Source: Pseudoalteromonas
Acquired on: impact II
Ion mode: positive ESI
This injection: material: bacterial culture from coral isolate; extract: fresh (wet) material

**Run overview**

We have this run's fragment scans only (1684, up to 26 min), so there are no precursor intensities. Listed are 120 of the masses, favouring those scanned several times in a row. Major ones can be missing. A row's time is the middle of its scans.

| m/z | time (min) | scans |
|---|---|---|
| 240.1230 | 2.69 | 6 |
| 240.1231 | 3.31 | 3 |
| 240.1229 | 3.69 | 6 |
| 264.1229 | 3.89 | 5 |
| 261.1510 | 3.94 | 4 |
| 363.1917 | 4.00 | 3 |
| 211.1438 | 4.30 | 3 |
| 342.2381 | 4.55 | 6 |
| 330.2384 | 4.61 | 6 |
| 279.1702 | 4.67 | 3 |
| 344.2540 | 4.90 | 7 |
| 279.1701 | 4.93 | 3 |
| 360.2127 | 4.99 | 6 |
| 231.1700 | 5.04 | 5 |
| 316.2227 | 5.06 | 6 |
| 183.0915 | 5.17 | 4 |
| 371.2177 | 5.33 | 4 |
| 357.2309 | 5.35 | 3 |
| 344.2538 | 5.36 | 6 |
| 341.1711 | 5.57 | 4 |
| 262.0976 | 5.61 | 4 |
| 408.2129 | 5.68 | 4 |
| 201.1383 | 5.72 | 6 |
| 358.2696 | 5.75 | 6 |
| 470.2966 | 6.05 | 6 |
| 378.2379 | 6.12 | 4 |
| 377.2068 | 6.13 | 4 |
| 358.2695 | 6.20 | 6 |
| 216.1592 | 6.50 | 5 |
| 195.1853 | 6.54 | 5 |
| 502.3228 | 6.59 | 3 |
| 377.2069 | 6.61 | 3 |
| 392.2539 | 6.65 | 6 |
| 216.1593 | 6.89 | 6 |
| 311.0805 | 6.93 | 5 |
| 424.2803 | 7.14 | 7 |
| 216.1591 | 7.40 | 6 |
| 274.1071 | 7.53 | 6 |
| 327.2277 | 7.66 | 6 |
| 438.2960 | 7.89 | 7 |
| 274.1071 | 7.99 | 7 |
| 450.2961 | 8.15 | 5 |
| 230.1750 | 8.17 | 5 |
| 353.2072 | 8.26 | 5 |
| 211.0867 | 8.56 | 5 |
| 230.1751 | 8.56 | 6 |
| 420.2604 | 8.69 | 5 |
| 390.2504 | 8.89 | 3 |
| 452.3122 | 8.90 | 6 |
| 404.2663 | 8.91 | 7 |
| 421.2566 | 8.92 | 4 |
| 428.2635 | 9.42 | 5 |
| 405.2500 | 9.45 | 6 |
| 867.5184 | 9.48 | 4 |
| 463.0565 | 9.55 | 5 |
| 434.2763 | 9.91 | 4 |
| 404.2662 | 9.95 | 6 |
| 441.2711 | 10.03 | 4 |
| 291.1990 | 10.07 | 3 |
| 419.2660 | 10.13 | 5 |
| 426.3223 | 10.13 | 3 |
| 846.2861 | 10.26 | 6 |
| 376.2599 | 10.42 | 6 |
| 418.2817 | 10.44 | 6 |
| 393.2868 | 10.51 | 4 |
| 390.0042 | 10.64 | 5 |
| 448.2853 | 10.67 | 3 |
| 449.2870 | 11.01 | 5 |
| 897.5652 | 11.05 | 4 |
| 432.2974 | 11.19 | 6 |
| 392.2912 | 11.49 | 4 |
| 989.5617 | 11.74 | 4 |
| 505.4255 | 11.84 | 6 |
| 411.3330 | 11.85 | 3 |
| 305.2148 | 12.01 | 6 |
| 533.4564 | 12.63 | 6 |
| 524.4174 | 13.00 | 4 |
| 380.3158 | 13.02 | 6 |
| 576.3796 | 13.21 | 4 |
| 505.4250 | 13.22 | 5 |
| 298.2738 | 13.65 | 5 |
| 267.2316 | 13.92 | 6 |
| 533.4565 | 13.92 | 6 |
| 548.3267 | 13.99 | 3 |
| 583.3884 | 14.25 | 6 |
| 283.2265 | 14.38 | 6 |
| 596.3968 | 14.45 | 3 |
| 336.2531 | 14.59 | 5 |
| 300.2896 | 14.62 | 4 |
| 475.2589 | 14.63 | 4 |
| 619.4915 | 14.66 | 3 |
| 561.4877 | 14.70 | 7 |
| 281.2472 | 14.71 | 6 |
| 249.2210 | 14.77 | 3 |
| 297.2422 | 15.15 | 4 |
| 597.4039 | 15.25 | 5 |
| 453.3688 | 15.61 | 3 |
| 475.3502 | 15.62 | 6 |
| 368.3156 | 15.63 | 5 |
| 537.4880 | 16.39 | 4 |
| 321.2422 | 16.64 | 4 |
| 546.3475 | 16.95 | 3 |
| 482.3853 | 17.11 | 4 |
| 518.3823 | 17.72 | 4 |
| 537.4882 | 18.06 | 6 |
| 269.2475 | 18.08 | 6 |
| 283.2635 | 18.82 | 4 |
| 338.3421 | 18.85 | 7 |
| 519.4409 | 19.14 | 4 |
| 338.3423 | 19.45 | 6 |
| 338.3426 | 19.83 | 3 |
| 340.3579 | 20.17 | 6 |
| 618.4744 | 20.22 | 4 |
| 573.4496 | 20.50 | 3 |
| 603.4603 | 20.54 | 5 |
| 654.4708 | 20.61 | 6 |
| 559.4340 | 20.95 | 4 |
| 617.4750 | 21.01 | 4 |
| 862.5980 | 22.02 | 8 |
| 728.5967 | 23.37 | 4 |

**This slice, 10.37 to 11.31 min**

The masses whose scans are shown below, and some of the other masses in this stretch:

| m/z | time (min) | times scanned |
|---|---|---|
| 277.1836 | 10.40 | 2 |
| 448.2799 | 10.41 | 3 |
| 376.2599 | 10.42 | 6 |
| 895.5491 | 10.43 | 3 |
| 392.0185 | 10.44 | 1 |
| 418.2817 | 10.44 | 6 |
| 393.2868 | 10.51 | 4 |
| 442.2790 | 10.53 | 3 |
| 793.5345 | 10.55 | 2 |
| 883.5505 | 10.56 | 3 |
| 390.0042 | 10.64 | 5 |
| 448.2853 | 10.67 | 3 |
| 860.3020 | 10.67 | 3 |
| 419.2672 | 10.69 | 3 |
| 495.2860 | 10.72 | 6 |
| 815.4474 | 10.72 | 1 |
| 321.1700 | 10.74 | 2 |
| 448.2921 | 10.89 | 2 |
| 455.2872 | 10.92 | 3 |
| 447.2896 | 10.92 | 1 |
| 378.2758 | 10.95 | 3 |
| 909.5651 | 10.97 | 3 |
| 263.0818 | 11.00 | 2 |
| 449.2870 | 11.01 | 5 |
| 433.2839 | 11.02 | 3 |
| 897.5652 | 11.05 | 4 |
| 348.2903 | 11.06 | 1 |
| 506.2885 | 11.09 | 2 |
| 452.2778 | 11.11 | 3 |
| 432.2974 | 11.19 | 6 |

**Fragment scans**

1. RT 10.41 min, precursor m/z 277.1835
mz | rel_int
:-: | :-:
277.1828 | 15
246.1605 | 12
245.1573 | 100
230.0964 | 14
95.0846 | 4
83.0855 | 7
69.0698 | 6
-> Losses from the precursor: CH4O to 245.1573. Small ions: 83.0855 C6H11+, 69.0698 C5H9+. Tentative formulas, best first: C14H29O3S+, score 0.17. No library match.

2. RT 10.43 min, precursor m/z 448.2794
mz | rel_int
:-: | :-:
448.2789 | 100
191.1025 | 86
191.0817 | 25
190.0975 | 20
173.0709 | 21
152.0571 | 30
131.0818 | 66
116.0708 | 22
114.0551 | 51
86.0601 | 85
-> Small ions: 131.0818 C5H11N2O2+, 116.0708 C5H10NO2+, 114.0551 C5H8NO2+, 86.0601 C4H8NO+. No formula scored well. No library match.

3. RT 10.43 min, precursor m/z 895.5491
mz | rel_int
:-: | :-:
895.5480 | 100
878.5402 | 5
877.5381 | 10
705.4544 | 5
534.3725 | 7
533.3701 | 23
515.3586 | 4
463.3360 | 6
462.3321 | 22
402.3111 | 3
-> [M+H]+ of C43H74N8O12; a weak lead is Pseudoalteropeptide A, CCCCCCC=CCCCCCCCC(=O)NC(Cc1cnc[nH]1)C(O)CC(O)CC(=O)NC(C)C(=O)NC(CCCN(O)C(C)=O)C(=O)NC(CCCN(O)C(C)=O)C(=O)O or something close to it. Estimated probability 0.52.
Possible structures for C43H74N8O12 [M+H]+ (probability):
0.37 Pseudoalteropeptide A, CCCCCCC=CCCCCCCCC(=O)NC(Cc1cnc[nH]1)C(O)CC(O)CC(=O)NC(C)C(=O)NC(CCCN(O)C(C)=O)C(=O)NC(CCCN(O)C(C)=O)C(=O)O
0.63 other
Annotated peaks:
895.5480 = C43H75N8O12+ precursor
877.5381 = C43H73N8O11+ (H2O lost)
402.3111 = C24H40N3O2+

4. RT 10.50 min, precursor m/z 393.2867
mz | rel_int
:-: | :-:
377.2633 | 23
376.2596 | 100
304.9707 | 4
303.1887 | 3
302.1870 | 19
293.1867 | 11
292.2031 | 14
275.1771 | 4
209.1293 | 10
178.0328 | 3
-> [M+NH4]+ of C21H33N3O3; best candidate, uncertain: CC(C)(C)C(=O)Nc1cc(NC(=O)C(C)(C)C)cc(NC(=O)C(C)(C)C)c1. Estimated probability 0.67. Likely class: Benzene and substituted derivatives.
Possible structures for C21H33N3O3 [M+NH4]+ (probability):
0.67 CC(C)(C)C(=O)Nc1cc(NC(=O)C(C)(C)C)cc(NC(=O)C(C)(C)C)c1
0.05 N-[3,5-bis(2-methylbutanoylamino)phenyl]-2-methylbutanamide, CCC(C)C(=O)Nc1cc(NC(=O)C(C)CC)cc(NC(=O)C(C)CC)c1
0.28 other
Annotated peaks:
376.2596 = C21H34N3O3+ (NH3 lost)
302.1870 = C19H26O3+•
293.1867 = C16H25N2O3+ (C5H12N2 lost)
292.2031 = C18H28O3+•

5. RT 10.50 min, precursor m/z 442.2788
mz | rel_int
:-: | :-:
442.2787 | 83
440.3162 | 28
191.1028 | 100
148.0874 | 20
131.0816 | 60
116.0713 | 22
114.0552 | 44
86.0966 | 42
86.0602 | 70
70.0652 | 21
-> Small ions: 131.0816 C5H11N2O2+, 114.0552 C5H8NO2+, 86.0966 C5H12N+, 86.0602 C4H8NO+, 70.0652 C4H8N+. Possible markers: 86.0966 (leucine or isoleucine immonium), 70.0652 (proline immonium). No formula scored well. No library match.

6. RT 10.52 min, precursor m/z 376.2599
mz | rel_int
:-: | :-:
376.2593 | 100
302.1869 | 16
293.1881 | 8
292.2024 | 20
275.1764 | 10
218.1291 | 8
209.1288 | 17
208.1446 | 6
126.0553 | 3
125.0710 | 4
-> [M+H]+ of C21H33N3O3, probably CC(C)(C)C(=O)Nc1cc(NC(=O)C(C)(C)C)cc(NC(=O)C(C)(C)C)c1. Estimated probability 0.71. Likely class: Benzene and substituted derivatives.
Possible structures for C21H33N3O3 [M+H]+ (probability):
0.71 CC(C)(C)C(=O)Nc1cc(NC(=O)C(C)(C)C)cc(NC(=O)C(C)(C)C)c1
0.29 other
Annotated peaks:
376.2593 = C21H34N3O3+ precursor
302.1869 = C17H24N3O2+ (C4H10O lost)
293.1881 = C19H23N3+•
292.2024 = C16H26N3O2+ (C5H8O lost)
275.1764 = C16H23N2O2+ (C5H11NO lost)
218.1291 = C12H16N3O+ (C9H18O2 lost)
209.1288 = C11H17N2O2+ (C10H17NO lost)
208.1446 = C11H18N3O+ (C10H16O2 lost)
126.0553 = C6H8NO2+
125.0710 = C6H9N2O+

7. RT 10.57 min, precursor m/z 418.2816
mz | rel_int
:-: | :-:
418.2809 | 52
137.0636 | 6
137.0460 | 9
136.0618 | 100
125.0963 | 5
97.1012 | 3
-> C22H36N5O3+; most likely C22H35N5O3 as [M+H]+. No structure assigned. Estimated probability 0.76.
Annotated peaks:
418.2809 = C22H36N5O3+ precursor
137.0460 = C5H5N4O+
136.0618 = C5H6N5+
125.0963 = C8H13O+

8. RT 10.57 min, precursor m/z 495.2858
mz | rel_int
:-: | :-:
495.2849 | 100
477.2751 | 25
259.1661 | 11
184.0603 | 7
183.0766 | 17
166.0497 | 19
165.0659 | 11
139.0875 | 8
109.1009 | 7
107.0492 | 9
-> C29H39N2O5+; most likely C29H38N2O5 as [M+H]+. No structure assigned. Estimated probability 0.74.
Possible structures for C29H38N2O5 [M+H]+ (probability):
0.09 Ikarugamycin epoxide, CCC1C(C)CC2C3CC4C=CC(O)=C5C(=O)NC(CCCNC(=O)C=CCC4C3C3OC3C12)C5=O
0.07 Xanthobaccin C, CCC1CC2CC3C4CC=CC(=O)NCCCC5NC(=O)C(=C5O)C(=O)C=CC4CC(=O)C3C2C1C
0.84 other
Annotated peaks:
495.2849 = C29H39N2O5+ precursor
477.2751 = C29H37N2O4+ (H2O lost)
259.1661 = C12H23N2O4+
184.0603 = C8H10NO4+
183.0766 = C8H11N2O3+
166.0497 = C8H8NO3+
165.0659 = C8H9N2O2+
109.1009 = C8H13+
107.0492 = C7H7O+

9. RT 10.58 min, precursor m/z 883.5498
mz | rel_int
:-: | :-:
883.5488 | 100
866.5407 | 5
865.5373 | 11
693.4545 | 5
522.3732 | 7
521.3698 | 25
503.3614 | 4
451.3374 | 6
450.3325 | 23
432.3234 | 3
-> Losses from the precursor: H2O to 865.5373. No formula scored well. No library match.

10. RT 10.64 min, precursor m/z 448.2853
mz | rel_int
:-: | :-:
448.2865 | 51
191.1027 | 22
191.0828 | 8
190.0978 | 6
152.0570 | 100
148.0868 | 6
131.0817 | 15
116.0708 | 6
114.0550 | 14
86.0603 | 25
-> Small ions: 148.0868 C8H10N3+, 131.0817 C5H11N2O2+, 116.0708 C5H10NO2+, 114.0550 C5H8NO2+, 86.0603 C4H8NO+. No formula scored well. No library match.

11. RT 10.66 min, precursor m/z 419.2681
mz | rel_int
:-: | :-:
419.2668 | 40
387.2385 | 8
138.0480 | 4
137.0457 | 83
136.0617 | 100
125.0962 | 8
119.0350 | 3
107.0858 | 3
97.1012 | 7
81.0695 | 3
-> Small ions: 137.0457 C5H5N4O+, 136.0617 C5H6N5+, 125.0962 C8H13O+, 97.1012 C7H13+. Possible markers: 136.0617 (protonated adenine). No formula scored well. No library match.

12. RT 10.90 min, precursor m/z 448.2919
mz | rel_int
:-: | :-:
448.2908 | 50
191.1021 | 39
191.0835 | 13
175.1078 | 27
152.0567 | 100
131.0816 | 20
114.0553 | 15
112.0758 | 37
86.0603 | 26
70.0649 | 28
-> C23H38N5O4+; most likely C23H37N5O4 as [M+H]+. No structure assigned. This scan alone may not settle the call. Estimated probability 0.82.
Possible structures for C23H37N5O4 [M+H]+ (probability):
0.11 O=C(O)CCCCCCCCCCCCCCCCC(=O)Nc1nc2[nH]cnc2c(=O)[nH]1 (in silico)
0.04 CCCCCCC(=O)CC(CC(=O)CCCCCC)OCn1cnc2c(=O)[nH]c(N)nc21
0.85 other
Annotated peaks:
448.2908 = C23H38N5O4+ precursor
191.1021 = C7H15N2O4+
175.1078 = C7H15N2O3+
152.0567 = C5H6N5O+
131.0816 = C5H11N2O2+
114.0553 = C5H8NO2+
112.0758 = C6H10NO+
86.0603 = C4H8NO+
70.0649 = C4H8N+

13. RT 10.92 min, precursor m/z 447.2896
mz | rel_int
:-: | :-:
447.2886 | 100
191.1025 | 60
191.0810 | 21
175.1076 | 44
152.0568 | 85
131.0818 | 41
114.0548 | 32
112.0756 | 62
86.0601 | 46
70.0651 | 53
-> Small ions: 131.0818 C5H11N2O2+, 114.0548 C5H8NO2+, 112.0756 C6H10NO+, 86.0601 C4H8NO+, 70.0651 C4H8N+. Possible markers: 70.0651 (proline immonium). No formula scored well. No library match.

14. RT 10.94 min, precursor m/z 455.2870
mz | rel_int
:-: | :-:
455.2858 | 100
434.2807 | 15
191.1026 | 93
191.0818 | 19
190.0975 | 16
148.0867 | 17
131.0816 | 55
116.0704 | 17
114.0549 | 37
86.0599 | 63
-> Small ions: 148.0867 C8H10N3+, 131.0816 C5H11N2O2+, 116.0704 C5H10NO2+, 114.0549 C5H8NO2+, 86.0599 C4H8NO+. Tentative formulas, best first: C22H39N4O6+, score 0.10. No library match.

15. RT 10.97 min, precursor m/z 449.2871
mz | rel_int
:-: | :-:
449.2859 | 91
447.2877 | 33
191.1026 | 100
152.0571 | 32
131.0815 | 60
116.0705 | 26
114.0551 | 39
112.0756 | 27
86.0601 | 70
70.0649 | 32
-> Small ions: 131.0815 C5H11N2O2+, 116.0705 C5H10NO2+, 114.0551 C5H8NO2+, 112.0756 C6H10NO+, 86.0601 C4H8NO+, 70.0649 C4H8N+. Possible markers: 70.0649 (proline immonium). Tentative formulas, best first: C22H37N6O4+, score 0.08. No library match.

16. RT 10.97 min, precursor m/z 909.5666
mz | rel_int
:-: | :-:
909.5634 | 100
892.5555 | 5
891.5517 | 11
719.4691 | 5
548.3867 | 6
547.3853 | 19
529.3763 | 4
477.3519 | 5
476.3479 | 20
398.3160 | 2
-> C44H77N8O12+; most likely C44H76N8O12 as [M+H]+. No structure assigned. Estimated probability 0.85.
Possible structures for C44H76N8O12 [M+H]+ (probability):
0.11 CCCCCCCC=CCCCCCCCC(=O)NC(Cc1cnc[nH]1)C(O)CC(O)CC(=O)NC(C)C(=O)NC(CCCN(O)C(C)=O)C(=O)NC(CCCN(O)C(C)=O)C(=O)O (in silico)
0.89 other
Annotated peaks:
909.5634 = C44H77N8O12+ precursor
891.5517 = C44H75N8O11+ (H2O lost)
398.3160 = C25H40N3O+

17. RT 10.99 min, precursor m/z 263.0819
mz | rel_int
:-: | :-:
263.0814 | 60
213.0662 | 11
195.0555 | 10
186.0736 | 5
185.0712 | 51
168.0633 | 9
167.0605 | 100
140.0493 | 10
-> [M+H]+ of C16H10N2O2; best candidate, uncertain: furan-2-yl(9H-pyrido[3,4-b]indol-1-yl)methanone, O=C(c1ccco1)c1nccc2c1[nH]c1ccccc12. Estimated probability 0.66.
Possible structures for C16H10N2O2 [M+H]+ (probability):
0.66 furan-2-yl(9H-pyrido[3,4-b]indol-1-yl)methanone, O=C(c1ccco1)c1nccc2c1[nH]c1ccccc12
0.03 furan-2-yl(pyrrolo[1,2-a]quinoxalin-4-yl)methanone, O=C(c1ccco1)c1nc2ccccc2n2cccc12
0.31 other
Annotated peaks:
263.0814 = C16H11N2O2+ precursor
213.0662 = C12H9N2O2+ (C4H2 lost)
195.0555 = C12H7N2O+ (C4H4O lost)
167.0605 = C11H7N2+ (C5H4O2 lost)
140.0493 = C10H6N+ (C6H5NO2 lost)

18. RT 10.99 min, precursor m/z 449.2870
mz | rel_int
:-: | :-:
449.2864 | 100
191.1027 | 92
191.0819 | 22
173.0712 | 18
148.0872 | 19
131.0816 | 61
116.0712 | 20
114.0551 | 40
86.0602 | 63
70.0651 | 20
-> Small ions: 131.0816 C5H11N2O2+, 116.0712 C5H10NO2+, 114.0551 C5H8NO2+, 86.0602 C4H8NO+, 70.0651 C4H8N+. Possible markers: 70.0651 (proline immonium). No formula scored well. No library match.

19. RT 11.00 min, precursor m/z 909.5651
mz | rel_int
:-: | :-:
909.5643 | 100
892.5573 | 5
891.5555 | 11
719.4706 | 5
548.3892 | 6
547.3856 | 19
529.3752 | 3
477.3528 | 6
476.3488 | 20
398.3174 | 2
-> C44H77N8O12+; most likely C44H76N8O12 as [M+H]+. No structure assigned. Estimated probability 0.85.
Possible structures for C44H76N8O12 [M+H]+ (probability):
0.11 CCCCCCCC=CCCCCCCCC(=O)NC(Cc1cnc[nH]1)C(O)CC(O)CC(=O)NC(C)C(=O)NC(CCCN(O)C(C)=O)C(=O)NC(CCCN(O)C(C)=O)C(=O)O (in silico)
0.89 other
Annotated peaks:
909.5643 = C44H77N8O12+ precursor
891.5555 = C44H75N8O11+ (H2O lost)

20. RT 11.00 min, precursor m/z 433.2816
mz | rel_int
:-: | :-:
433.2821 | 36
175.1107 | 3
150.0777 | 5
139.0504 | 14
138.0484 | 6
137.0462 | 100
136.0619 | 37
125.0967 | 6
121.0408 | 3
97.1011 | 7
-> Small ions: 139.0504 C6H7N2O2+, 136.0619 C5H6N5+, 125.0967 C8H13O+, 97.1011 C7H13+. Possible markers: 136.0619 (protonated adenine). No formula scored well. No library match.

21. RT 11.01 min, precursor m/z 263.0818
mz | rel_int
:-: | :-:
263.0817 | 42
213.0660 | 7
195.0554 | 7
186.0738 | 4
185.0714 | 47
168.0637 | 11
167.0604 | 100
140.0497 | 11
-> [M+H]+ of C16H10N2O2; best candidate, uncertain: furan-2-yl(9H-pyrido[3,4-b]indol-1-yl)methanone, O=C(c1ccco1)c1nccc2c1[nH]c1ccccc12. Estimated probability 0.66.
Possible structures for C16H10N2O2 [M+H]+ (probability):
0.66 furan-2-yl(9H-pyrido[3,4-b]indol-1-yl)methanone, O=C(c1ccco1)c1nccc2c1[nH]c1ccccc12
0.03 furan-2-yl(pyrrolo[1,2-a]quinoxalin-4-yl)methanone, O=C(c1ccco1)c1nc2ccccc2n2cccc12
0.31 other
Annotated peaks:
263.0817 = C16H11N2O2+ precursor
213.0660 = C12H9N2O2+ (C4H2 lost)
195.0554 = C12H7N2O+ (C4H4O lost)
167.0604 = C11H7N2+ (C5H4O2 lost)
140.0497 = C10H6N+ (C6H5NO2 lost)

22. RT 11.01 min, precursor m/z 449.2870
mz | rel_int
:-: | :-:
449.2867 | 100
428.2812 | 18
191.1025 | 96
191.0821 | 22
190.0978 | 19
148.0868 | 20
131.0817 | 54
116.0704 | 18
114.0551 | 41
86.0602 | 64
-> Small ions: 148.0868 C8H10N3+, 131.0817 C5H11N2O2+, 116.0704 C5H10NO2+, 114.0551 C5H8NO2+, 86.0602 C4H8NO+. Tentative formulas, best first: C22H37N6O4+, score 0.10. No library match.

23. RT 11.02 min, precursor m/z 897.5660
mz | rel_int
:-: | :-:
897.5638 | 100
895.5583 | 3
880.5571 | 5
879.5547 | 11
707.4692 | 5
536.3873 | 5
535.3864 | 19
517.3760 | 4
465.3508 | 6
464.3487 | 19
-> C43H77N8O12+; most likely C43H76N8O12 as [M+H]+. No structure assigned. Estimated probability 0.76.
Possible structures for C43H76N8O12 [M+H]+ (probability):
0.12 CCCCCCCCCCCCCCCC(=O)NC(Cc1cnc[nH]1)C(O)CC(O)CC(=O)NC(C)C(=O)NC(CCCN(O)C(C)=O)C(=O)NC(CCCN(O)C(C)=O)C(=O)O (in silico)
0.88 other
Annotated peaks:
879.5547 = C43H75N8O11+ (H2O lost)

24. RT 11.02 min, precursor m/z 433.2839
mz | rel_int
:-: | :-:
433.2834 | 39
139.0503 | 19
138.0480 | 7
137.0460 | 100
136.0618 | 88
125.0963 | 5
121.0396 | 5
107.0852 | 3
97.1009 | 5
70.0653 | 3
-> Small ions: 139.0503 C6H7N2O2+, 136.0618 C5H6N5+, 125.0963 C8H13O+. Possible markers: 136.0618 (protonated adenine). No formula scored well. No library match.

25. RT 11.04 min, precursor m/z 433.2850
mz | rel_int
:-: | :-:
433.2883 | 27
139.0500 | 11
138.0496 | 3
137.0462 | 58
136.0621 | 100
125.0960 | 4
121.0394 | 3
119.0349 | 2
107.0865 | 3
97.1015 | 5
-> Small ions: 139.0500 C6H7N2O2+, 97.1015 C7H13+. No formula scored well. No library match.

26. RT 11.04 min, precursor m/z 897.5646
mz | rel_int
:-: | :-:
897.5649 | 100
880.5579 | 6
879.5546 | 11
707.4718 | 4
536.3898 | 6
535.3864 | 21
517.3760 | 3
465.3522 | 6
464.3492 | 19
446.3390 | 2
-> C43H77N8O12+; most likely C43H76N8O12 as [M+H]+. No structure assigned. Estimated probability 0.76.
Possible structures for C43H76N8O12 [M+H]+ (probability):
0.12 CCCCCCCCCCCCCCCC(=O)NC(Cc1cnc[nH]1)C(O)CC(O)CC(=O)NC(C)C(=O)NC(CCCN(O)C(C)=O)C(=O)NC(CCCN(O)C(C)=O)C(=O)O (in silico)
0.88 other
Annotated peaks:
897.5649 = C43H77N8O12+ precursor
879.5546 = C43H75N8O11+ (H2O lost)

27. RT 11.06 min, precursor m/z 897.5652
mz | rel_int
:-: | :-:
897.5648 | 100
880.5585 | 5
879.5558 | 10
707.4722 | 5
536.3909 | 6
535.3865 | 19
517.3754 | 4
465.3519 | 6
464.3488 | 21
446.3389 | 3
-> C43H77N8O12+; most likely C43H76N8O12 as [M+H]+. No structure assigned. Estimated probability 0.76.
Possible structures for C43H76N8O12 [M+H]+ (probability):
0.12 CCCCCCCCCCCCCCCC(=O)NC(Cc1cnc[nH]1)C(O)CC(O)CC(=O)NC(C)C(=O)NC(CCCN(O)C(C)=O)C(=O)NC(CCCN(O)C(C)=O)C(=O)O (in silico)
0.88 other
Annotated peaks:
897.5648 = C43H77N8O12+ precursor
880.5585 = C43H76N8O11+•
879.5558 = C43H75N8O11+ (H2O lost)

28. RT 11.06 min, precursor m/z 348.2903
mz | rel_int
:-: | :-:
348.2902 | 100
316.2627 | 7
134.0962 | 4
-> Tentative composition C22H38NO2+. This scan alone may not settle the call. Estimated probability 0.84.
Annotated peaks:
348.2902 = C22H38NO2+ precursor
316.2627 = C21H34NO+ (CH4O lost)
134.0962 = C9H12N+

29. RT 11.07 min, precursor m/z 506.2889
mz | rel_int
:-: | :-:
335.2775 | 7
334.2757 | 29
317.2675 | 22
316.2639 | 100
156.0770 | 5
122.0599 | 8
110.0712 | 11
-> Small ions: 122.0599 C7H8NO+, 110.0712 C5H8N3+. No formula scored well. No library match.

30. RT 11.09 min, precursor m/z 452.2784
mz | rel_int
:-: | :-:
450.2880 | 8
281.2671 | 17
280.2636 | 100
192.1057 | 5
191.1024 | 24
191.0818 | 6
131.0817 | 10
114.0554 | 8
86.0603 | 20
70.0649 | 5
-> Small ions: 131.0817 C5H11N2O2+, 114.0554 C5H8NO2+, 86.0603 C4H8NO+, 70.0649 C4H8N+. Tentative formulas, best first: C20H42N3O6S+, score 0.11. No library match.

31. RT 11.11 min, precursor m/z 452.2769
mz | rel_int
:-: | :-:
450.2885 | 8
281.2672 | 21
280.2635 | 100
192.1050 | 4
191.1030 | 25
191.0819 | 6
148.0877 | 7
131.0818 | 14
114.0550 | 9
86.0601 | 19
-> Small ions: 131.0818 C5H11N2O2+, 114.0550 C5H8NO2+, 86.0601 C4H8NO+. No formula scored well. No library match.

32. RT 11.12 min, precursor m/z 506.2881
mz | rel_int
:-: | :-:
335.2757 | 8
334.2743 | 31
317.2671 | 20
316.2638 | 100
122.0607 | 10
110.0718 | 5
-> Tentative composition C24H45NO8P+. This ion alone may not settle the call. Estimated probability 0.50.
Annotated peaks:
334.2743 = C21H36NO2+ (C3H9O6P lost)
316.2638 = C21H34NO+
122.0607 = C7H8NO+

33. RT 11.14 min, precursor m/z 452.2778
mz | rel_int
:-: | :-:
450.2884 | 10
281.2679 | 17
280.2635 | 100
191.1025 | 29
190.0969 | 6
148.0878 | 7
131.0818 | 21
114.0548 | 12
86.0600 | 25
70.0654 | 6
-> Small ions: 131.0818 C5H11N2O2+, 114.0548 C5H8NO2+, 86.0600 C4H8NO+, 70.0654 C4H8N+. Tentative formulas, best first: C20H42N3O6S+, score 0.13. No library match.

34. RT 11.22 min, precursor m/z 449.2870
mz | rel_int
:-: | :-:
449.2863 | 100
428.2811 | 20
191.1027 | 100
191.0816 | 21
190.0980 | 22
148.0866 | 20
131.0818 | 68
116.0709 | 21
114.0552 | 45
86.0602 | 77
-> Small ions: 148.0866 C8H10N3+, 131.0818 C5H11N2O2+, 116.0709 C5H10NO2+, 114.0552 C5H8NO2+, 86.0602 C4H8NO+. Tentative formulas, best first: C22H37N6O4+, score 0.12. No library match.

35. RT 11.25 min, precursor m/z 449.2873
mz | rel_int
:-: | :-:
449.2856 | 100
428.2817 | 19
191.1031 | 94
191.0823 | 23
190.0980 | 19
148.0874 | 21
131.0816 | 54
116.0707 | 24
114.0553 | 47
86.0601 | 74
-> Small ions: 131.0816 C5H11N2O2+, 116.0707 C5H10NO2+, 114.0553 C5H8NO2+, 86.0601 C4H8NO+. Tentative formulas, best first: C22H37N6O4+, score 0.10. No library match.

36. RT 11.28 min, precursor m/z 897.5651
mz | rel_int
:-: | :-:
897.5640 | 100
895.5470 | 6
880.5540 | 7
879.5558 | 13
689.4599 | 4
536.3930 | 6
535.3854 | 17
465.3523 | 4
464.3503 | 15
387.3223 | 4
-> C43H77N8O12+; most likely C43H76N8O12 as [M+H]+. No structure assigned. Estimated probability 0.74.
Possible structures for C43H76N8O12 [M+H]+ (probability):
0.12 CCCCCCCCCCCCCCCC(=O)NC(Cc1cnc[nH]1)C(O)CC(O)CC(=O)NC(C)C(=O)NC(CCCN(O)C(C)=O)C(=O)NC(CCCN(O)C(C)=O)C(=O)O (in silico)
0.88 other
Annotated peaks:
897.5640 = C43H77N8O12+ precursor
879.5558 = C43H75N8O11+ (H2O lost)

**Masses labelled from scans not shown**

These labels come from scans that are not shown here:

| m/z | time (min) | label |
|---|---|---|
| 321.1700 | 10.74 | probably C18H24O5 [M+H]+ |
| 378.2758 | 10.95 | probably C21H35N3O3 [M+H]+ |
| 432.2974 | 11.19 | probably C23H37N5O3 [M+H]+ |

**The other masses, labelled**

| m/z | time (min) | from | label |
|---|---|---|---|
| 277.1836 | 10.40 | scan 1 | unassigned |
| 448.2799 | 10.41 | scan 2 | unassigned |
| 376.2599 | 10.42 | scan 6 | likely CC(C)(C)C(=O)Nc1cc(NC(=O)C(C)(C)C)cc(NC(=O)C(C)(C)C)c1, C21H33N3O3 [M+H]+, usually a lab contaminant |
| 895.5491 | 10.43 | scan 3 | tentatively Pseudoalteropeptide A or an isomer, C43H74N8O12 [M+H]+ |
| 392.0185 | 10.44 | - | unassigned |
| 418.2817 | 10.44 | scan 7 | probably C22H35N5O3 [M+H]+ |
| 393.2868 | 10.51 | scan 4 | tentatively CC(C)(C)C(=O)Nc1cc(NC(=O)C(C)(C)C)cc(NC(=O)C(C)(C)C)c1, C21H33N3O3 [M+NH4]+, usually a lab contaminant |
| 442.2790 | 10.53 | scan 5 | unassigned |
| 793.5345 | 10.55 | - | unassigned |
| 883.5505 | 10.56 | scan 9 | unassigned |
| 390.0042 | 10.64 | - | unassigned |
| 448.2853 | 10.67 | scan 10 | unassigned |
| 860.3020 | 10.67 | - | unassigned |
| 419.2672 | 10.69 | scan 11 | unassigned |
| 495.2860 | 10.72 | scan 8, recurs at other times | probably C29H38N2O5 [M+H]+ (perhaps background, or a peak's tail) |
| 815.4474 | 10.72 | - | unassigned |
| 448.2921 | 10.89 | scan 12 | probably C23H37N5O4 [M+H]+ |
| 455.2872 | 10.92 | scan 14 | unassigned |
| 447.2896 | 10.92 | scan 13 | unassigned |
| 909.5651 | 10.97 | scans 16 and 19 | probably C44H76N8O12 [M+H]+ |
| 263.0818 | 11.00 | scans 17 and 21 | tentatively furan-2-yl(9H-pyrido[3,4-b]indol-1-yl)methanone, C16H10N2O2 [M+H]+ |
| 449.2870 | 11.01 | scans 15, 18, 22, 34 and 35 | unassigned |
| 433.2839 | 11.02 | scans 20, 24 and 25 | unassigned |
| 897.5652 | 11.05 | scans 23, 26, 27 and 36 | probably C43H76N8O12 [M+H]+ |
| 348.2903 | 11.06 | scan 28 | tentatively C22H38NO2+ |
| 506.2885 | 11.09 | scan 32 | tentatively C24H45NO8P+ |
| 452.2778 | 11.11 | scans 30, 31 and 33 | unassigned |